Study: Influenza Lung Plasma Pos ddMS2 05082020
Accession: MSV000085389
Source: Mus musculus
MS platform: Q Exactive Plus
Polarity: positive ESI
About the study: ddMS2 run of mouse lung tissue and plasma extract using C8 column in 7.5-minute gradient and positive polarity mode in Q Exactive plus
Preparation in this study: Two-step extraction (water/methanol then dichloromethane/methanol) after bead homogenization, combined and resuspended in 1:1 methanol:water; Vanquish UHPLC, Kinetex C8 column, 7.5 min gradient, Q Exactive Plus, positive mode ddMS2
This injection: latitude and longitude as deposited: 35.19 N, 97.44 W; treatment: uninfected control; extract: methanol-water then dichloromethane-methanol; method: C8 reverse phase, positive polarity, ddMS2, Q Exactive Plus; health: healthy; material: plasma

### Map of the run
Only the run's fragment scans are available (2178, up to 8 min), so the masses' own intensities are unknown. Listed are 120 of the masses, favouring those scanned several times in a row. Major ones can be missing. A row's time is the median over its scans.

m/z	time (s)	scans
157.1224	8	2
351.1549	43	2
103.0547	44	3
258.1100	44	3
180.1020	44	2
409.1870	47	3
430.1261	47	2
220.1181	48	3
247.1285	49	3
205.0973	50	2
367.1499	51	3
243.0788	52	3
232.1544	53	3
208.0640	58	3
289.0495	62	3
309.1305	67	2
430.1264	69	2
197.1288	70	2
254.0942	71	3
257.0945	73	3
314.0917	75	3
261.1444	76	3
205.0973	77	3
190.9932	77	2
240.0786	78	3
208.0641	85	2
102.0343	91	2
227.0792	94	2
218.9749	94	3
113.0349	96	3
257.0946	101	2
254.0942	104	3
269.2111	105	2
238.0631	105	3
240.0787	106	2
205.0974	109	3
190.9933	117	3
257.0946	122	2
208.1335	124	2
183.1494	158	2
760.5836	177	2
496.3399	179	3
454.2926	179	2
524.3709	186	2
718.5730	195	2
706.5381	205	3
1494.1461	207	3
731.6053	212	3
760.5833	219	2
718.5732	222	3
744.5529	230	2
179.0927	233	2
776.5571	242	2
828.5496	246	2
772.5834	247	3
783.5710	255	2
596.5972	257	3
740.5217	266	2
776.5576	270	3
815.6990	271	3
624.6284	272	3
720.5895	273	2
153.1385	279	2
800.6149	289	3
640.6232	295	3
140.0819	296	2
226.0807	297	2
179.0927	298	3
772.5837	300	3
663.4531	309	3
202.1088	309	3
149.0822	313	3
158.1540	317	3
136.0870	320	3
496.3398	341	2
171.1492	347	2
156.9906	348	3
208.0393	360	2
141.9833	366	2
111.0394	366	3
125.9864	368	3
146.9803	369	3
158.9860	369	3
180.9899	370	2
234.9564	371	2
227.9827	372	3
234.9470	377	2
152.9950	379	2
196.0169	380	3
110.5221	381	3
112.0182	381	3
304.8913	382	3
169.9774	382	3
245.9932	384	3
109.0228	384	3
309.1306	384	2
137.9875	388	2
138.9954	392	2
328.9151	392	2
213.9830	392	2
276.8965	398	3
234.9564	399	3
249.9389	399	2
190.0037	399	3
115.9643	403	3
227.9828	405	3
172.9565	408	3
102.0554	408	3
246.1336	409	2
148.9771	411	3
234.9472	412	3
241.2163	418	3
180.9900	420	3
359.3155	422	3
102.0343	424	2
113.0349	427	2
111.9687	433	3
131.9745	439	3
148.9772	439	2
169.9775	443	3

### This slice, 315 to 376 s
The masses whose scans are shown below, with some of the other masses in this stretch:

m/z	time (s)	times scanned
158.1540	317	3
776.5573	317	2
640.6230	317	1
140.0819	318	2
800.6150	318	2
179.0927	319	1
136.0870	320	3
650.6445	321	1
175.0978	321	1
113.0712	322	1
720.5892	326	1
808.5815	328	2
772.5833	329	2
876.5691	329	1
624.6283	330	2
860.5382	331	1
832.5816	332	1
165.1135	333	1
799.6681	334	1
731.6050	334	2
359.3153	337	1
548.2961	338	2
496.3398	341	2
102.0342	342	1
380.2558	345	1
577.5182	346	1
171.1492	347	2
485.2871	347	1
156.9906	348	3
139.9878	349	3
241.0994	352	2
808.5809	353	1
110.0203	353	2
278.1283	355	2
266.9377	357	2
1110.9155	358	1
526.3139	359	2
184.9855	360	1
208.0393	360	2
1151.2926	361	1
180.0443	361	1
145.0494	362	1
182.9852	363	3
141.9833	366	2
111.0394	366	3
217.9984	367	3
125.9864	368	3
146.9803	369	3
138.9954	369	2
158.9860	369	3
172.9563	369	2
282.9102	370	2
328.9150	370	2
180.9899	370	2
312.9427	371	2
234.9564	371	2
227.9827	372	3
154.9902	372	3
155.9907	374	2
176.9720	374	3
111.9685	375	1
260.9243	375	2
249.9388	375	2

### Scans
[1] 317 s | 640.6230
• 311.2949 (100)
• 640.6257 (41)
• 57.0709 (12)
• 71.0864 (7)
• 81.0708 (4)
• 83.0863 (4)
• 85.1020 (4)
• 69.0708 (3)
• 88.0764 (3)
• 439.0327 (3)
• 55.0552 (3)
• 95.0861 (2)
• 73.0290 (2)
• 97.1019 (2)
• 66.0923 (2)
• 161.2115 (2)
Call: Fragment formulas: 311.2949 C20H39O2+, 83.0863 C6H11+, 81.0708 C6H9+, 71.0864 C5H11+, 57.0709 C4H9+. The ion is best explained as C40H82NO4+.

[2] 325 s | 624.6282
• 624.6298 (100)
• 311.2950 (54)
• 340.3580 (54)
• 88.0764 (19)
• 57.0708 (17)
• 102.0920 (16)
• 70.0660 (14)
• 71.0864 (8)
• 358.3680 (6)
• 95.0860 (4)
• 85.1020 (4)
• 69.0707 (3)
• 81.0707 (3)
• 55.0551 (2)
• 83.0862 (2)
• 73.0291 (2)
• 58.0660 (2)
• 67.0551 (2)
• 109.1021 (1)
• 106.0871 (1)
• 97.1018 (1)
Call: Assigned product ions: 340.3580 C22H46NO+, 311.2950 C20H39O2+, 88.0764 C4H10NO+. Composition C40H82NO3+; not identified further. Likely class: Fatty Acyls.
Ranked candidates for C40H81NO3 [M+H]+: 2-[2-hydroxyethyl(octadecyl)amino]ethyl octadecanoate, CCCCCCCCCCCCCCCCCCN(CCO)CCOC(=O)CCCCCCCCCCCCCCCCC (0.48); not listed (0.52)

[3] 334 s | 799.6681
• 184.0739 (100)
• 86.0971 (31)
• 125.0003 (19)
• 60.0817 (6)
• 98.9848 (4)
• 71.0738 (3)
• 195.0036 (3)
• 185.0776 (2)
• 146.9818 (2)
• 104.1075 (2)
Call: Composition C46H92N2O6P+; not identified further.

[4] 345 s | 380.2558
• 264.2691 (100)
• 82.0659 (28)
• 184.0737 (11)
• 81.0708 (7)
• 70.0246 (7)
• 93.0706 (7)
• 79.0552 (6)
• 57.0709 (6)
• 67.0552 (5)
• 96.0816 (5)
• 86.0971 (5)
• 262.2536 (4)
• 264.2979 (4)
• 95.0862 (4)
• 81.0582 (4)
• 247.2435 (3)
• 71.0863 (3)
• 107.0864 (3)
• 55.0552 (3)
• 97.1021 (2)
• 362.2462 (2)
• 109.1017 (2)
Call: Assigned product ions: 93.0706 C7H9+, 82.0659 C5H8N+, 81.0708 C6H9+. C18H38NO5P, [M+H]+: SPBP 18:1;O2 or an isomer (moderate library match).

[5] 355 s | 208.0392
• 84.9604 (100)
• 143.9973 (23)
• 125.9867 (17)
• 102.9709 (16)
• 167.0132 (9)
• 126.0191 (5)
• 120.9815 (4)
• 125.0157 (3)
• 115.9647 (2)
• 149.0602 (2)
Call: Probably not a sample metabolite as such: calcium adduct ion, CaC7H10N3O2+.

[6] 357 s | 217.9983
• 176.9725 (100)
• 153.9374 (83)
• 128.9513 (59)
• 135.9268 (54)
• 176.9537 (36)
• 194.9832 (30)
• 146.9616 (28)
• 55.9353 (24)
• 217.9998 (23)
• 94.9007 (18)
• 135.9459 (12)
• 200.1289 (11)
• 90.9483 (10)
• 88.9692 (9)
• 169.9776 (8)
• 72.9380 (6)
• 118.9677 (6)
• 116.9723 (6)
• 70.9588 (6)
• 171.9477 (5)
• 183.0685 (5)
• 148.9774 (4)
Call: Likely inorganic or metal-containing ion.

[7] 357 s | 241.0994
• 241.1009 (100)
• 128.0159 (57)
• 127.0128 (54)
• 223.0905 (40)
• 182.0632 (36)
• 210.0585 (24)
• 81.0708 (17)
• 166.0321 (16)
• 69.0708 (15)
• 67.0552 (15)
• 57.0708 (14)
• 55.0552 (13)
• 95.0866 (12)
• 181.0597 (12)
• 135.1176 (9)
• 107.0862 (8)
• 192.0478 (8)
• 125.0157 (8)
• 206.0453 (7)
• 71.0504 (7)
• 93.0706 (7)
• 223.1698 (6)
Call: Probably not a sample metabolite as such: iron adduct ion, FeC10H21N2O+. This scan alone may not settle the call.

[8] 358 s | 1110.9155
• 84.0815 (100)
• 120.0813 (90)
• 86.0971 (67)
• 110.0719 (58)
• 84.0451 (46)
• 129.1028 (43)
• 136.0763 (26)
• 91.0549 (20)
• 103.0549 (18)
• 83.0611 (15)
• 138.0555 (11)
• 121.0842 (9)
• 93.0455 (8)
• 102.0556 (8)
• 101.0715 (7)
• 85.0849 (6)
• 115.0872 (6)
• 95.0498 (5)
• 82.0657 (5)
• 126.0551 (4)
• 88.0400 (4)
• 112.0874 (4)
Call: Low-mass fragments fit 120.0813 C8H10N+, 110.0719 C5H8N3+, 86.0971 C5H12N+, 84.0815 C5H10N+, 84.0451 C4H6NO+. Possible markers: 120.0813 (phenylalanine immonium), 110.0719 (histidine immonium), 86.0971 (leucine or isoleucine immonium).

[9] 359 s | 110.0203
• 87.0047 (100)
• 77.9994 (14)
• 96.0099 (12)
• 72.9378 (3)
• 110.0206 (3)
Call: Likely inorganic or metal-containing ion. This scan alone may not settle the call.

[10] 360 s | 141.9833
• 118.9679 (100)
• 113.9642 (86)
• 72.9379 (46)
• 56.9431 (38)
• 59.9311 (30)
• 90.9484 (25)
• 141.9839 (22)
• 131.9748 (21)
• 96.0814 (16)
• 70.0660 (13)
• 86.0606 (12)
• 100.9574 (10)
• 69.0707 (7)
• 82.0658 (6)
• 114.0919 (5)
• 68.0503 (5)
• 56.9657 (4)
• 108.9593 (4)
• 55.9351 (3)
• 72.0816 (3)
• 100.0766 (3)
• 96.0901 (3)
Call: Likely inorganic or metal-containing ion.

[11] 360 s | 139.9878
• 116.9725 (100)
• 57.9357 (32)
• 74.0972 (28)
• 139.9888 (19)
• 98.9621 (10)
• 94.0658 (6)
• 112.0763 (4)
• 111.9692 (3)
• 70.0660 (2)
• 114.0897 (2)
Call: Likely inorganic or metal-containing ion.

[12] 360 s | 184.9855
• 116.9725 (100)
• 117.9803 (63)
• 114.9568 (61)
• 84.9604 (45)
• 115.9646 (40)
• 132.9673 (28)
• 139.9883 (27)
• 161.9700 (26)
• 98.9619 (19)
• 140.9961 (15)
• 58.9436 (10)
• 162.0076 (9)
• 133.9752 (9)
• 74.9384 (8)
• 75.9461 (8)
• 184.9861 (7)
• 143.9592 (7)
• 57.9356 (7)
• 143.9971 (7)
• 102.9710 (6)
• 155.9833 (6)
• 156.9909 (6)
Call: Likely inorganic or metal-containing ion.

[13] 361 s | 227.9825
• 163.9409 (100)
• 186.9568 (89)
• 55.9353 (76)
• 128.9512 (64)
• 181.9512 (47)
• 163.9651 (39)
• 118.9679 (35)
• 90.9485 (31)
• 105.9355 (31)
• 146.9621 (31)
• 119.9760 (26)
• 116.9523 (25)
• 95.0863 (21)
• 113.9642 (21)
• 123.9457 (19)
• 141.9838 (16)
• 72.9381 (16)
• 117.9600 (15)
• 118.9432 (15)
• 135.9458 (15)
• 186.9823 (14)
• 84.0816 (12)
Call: Likely inorganic or metal-containing ion.

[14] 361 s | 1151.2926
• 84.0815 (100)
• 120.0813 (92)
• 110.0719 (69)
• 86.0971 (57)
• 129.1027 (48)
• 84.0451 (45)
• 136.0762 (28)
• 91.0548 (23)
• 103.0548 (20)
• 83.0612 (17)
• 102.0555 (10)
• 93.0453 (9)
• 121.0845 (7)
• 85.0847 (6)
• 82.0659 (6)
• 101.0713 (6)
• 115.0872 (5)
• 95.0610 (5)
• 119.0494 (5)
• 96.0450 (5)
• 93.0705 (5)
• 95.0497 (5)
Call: Low-mass fragments fit 129.1027 C6H13N2O+, 120.0813 C8H10N+, 110.0719 C5H8N3+, 86.0971 C5H12N+, 84.0815 C5H10N+. Possible markers: 120.0813 (phenylalanine immonium), 110.0719 (histidine immonium), 86.0971 (leucine or isoleucine immonium).

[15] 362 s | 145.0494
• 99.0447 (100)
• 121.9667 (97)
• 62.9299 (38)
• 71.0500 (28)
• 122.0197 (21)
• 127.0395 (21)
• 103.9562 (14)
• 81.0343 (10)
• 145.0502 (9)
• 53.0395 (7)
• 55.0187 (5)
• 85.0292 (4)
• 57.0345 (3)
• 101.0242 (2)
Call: Neutral losses: H2O to 127.0395, CH2O2 to 99.0447, C2H2O3 to 71.0500. Fragments: 127.0395 C6H7O3+, 99.0447 C5H7O2+, 71.0500 C4H7O+. Composition C6H9O4+; not identified further. Some main peaks are unassigned, so the spectrum may be mixed.

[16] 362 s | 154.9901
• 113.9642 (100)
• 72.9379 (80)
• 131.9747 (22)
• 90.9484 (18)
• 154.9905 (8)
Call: Likely inorganic or metal-containing ion.

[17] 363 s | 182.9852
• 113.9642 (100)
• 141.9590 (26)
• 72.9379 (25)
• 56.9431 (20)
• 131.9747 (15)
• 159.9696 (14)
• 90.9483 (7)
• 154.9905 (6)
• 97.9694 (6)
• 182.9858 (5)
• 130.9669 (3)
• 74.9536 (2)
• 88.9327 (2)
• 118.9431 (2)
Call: Likely inorganic or metal-containing ion.

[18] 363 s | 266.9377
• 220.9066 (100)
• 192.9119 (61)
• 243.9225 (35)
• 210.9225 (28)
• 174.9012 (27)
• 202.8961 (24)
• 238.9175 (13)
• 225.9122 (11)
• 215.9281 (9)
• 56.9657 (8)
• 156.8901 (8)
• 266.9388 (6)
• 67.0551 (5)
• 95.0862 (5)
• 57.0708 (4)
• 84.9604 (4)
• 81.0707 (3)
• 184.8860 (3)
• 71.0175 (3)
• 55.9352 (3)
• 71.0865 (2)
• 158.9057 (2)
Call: Likely inorganic or metal-containing ion.

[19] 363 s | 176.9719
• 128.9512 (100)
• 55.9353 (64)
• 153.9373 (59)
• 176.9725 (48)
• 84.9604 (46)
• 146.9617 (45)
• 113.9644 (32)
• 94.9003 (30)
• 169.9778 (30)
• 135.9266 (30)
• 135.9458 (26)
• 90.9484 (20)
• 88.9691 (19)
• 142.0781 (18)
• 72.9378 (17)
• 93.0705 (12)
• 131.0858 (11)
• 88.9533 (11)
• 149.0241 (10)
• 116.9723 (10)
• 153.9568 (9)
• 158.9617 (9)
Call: Likely inorganic or metal-containing ion.

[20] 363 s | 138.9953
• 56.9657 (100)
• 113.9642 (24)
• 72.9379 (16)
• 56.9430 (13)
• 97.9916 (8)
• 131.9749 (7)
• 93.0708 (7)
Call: Likely inorganic or metal-containing ion.

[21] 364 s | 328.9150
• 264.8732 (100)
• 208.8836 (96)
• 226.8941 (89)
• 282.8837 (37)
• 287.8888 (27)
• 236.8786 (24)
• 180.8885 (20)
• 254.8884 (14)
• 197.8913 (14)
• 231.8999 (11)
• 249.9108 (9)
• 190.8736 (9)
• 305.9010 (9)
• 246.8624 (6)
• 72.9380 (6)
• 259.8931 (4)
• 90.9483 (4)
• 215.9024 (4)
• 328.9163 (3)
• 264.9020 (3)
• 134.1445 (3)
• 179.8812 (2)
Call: Likely inorganic or metal-containing ion.

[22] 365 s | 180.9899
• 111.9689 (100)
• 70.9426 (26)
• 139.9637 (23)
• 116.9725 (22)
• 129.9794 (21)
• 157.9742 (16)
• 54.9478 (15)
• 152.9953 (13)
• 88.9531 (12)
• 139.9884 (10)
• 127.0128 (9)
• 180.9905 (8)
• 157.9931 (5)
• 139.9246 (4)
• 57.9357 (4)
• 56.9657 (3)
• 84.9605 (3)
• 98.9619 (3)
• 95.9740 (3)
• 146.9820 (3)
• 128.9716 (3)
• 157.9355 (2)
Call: Likely inorganic or metal-containing ion.

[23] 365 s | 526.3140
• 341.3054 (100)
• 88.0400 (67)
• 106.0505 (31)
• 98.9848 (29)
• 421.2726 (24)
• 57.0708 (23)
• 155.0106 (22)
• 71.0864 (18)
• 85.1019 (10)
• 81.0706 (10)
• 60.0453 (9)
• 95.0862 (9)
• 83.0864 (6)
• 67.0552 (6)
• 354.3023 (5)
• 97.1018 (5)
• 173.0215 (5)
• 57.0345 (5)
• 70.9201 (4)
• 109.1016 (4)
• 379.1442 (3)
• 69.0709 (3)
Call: Assigned ions: 421.2726 C21H42O6P+, 155.0106 C3H8O5P+, 106.0505 C3H8NO3+, 98.9848 H4O4P+, 88.0400 C3H6NO2+, 57.0708 C4H9+. Composition C24H49NO9P+; not identified further. Likely class: Glycerophospholipids.

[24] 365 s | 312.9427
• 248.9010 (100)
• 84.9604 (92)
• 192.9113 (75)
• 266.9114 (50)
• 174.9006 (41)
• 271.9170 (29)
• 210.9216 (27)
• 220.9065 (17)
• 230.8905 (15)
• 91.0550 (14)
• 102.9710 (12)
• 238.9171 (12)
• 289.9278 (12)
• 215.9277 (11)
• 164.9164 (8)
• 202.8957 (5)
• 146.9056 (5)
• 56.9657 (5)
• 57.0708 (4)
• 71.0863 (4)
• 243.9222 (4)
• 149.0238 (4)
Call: Likely inorganic or metal-containing ion.

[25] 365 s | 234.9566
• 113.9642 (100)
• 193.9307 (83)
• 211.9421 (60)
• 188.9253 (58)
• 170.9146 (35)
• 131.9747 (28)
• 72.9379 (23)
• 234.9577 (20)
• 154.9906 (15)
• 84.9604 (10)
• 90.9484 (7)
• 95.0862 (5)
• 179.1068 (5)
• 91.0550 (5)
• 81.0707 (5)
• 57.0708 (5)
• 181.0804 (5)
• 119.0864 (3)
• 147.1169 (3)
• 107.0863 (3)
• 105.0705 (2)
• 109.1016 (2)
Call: Likely inorganic or metal-containing ion.

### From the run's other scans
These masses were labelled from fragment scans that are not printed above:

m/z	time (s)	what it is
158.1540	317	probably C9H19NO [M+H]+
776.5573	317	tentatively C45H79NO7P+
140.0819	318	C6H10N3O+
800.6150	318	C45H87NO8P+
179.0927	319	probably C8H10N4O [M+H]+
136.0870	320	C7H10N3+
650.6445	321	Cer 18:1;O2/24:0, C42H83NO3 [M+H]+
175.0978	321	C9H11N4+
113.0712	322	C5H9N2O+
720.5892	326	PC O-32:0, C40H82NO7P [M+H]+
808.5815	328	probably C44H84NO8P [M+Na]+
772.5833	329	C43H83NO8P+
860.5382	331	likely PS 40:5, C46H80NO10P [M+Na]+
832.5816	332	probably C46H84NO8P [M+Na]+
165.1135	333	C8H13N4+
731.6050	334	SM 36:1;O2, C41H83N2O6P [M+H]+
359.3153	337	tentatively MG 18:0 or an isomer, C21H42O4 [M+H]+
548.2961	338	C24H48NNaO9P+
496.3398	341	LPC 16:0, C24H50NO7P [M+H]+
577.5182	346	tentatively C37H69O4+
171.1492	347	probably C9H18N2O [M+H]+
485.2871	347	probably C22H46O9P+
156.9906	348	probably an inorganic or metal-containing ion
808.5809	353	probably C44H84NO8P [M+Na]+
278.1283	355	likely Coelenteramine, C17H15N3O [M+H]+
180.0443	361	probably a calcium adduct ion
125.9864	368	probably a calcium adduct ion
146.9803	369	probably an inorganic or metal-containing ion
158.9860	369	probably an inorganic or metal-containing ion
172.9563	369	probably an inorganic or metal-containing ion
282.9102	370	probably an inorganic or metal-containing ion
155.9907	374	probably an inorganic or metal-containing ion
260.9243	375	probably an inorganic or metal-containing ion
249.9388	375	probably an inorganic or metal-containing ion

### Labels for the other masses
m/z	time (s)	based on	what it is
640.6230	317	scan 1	C40H82NO4+
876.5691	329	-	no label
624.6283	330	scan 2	C40H82NO3+
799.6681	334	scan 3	C46H92N2O6P+
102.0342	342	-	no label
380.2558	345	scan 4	tentatively SPBP 18:1;O2 or an isomer, C18H38NO5P [M+H]+
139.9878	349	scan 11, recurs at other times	probably an inorganic or metal-containing ion (perhaps background, or a peak's tail)
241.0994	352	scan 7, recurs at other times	probably an iron adduct ion (perhaps background, or a peak's tail)
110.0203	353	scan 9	probably an inorganic or metal-containing ion
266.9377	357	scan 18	probably an inorganic or metal-containing ion
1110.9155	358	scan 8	no label
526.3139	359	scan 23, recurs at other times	C24H49NO9P+ (perhaps background, or a peak's tail)
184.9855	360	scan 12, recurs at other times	probably an inorganic or metal-containing ion (perhaps background, or a peak's tail)
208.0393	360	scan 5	probably a calcium adduct ion
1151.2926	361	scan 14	no label
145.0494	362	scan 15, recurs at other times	probably C6H9O4+ (the spectrum may be mixed) (perhaps background, or a peak's tail)
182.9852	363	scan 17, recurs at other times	probably an inorganic or metal-containing ion (perhaps background, or a peak's tail)
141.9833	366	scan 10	probably an inorganic or metal-containing ion
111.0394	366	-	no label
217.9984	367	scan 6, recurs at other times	probably an inorganic or metal-containing ion (perhaps background, or a peak's tail)
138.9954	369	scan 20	probably an inorganic or metal-containing ion
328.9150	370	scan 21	probably an inorganic or metal-containing ion
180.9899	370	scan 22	probably an inorganic or metal-containing ion
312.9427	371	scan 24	probably an inorganic or metal-containing ion
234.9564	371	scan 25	probably an inorganic or metal-containing ion
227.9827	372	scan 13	probably an inorganic or metal-containing ion
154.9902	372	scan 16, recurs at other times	probably an inorganic or metal-containing ion (perhaps background, or a peak's tail)
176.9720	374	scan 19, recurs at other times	probably an inorganic or metal-containing ion (perhaps background, or a peak's tail)
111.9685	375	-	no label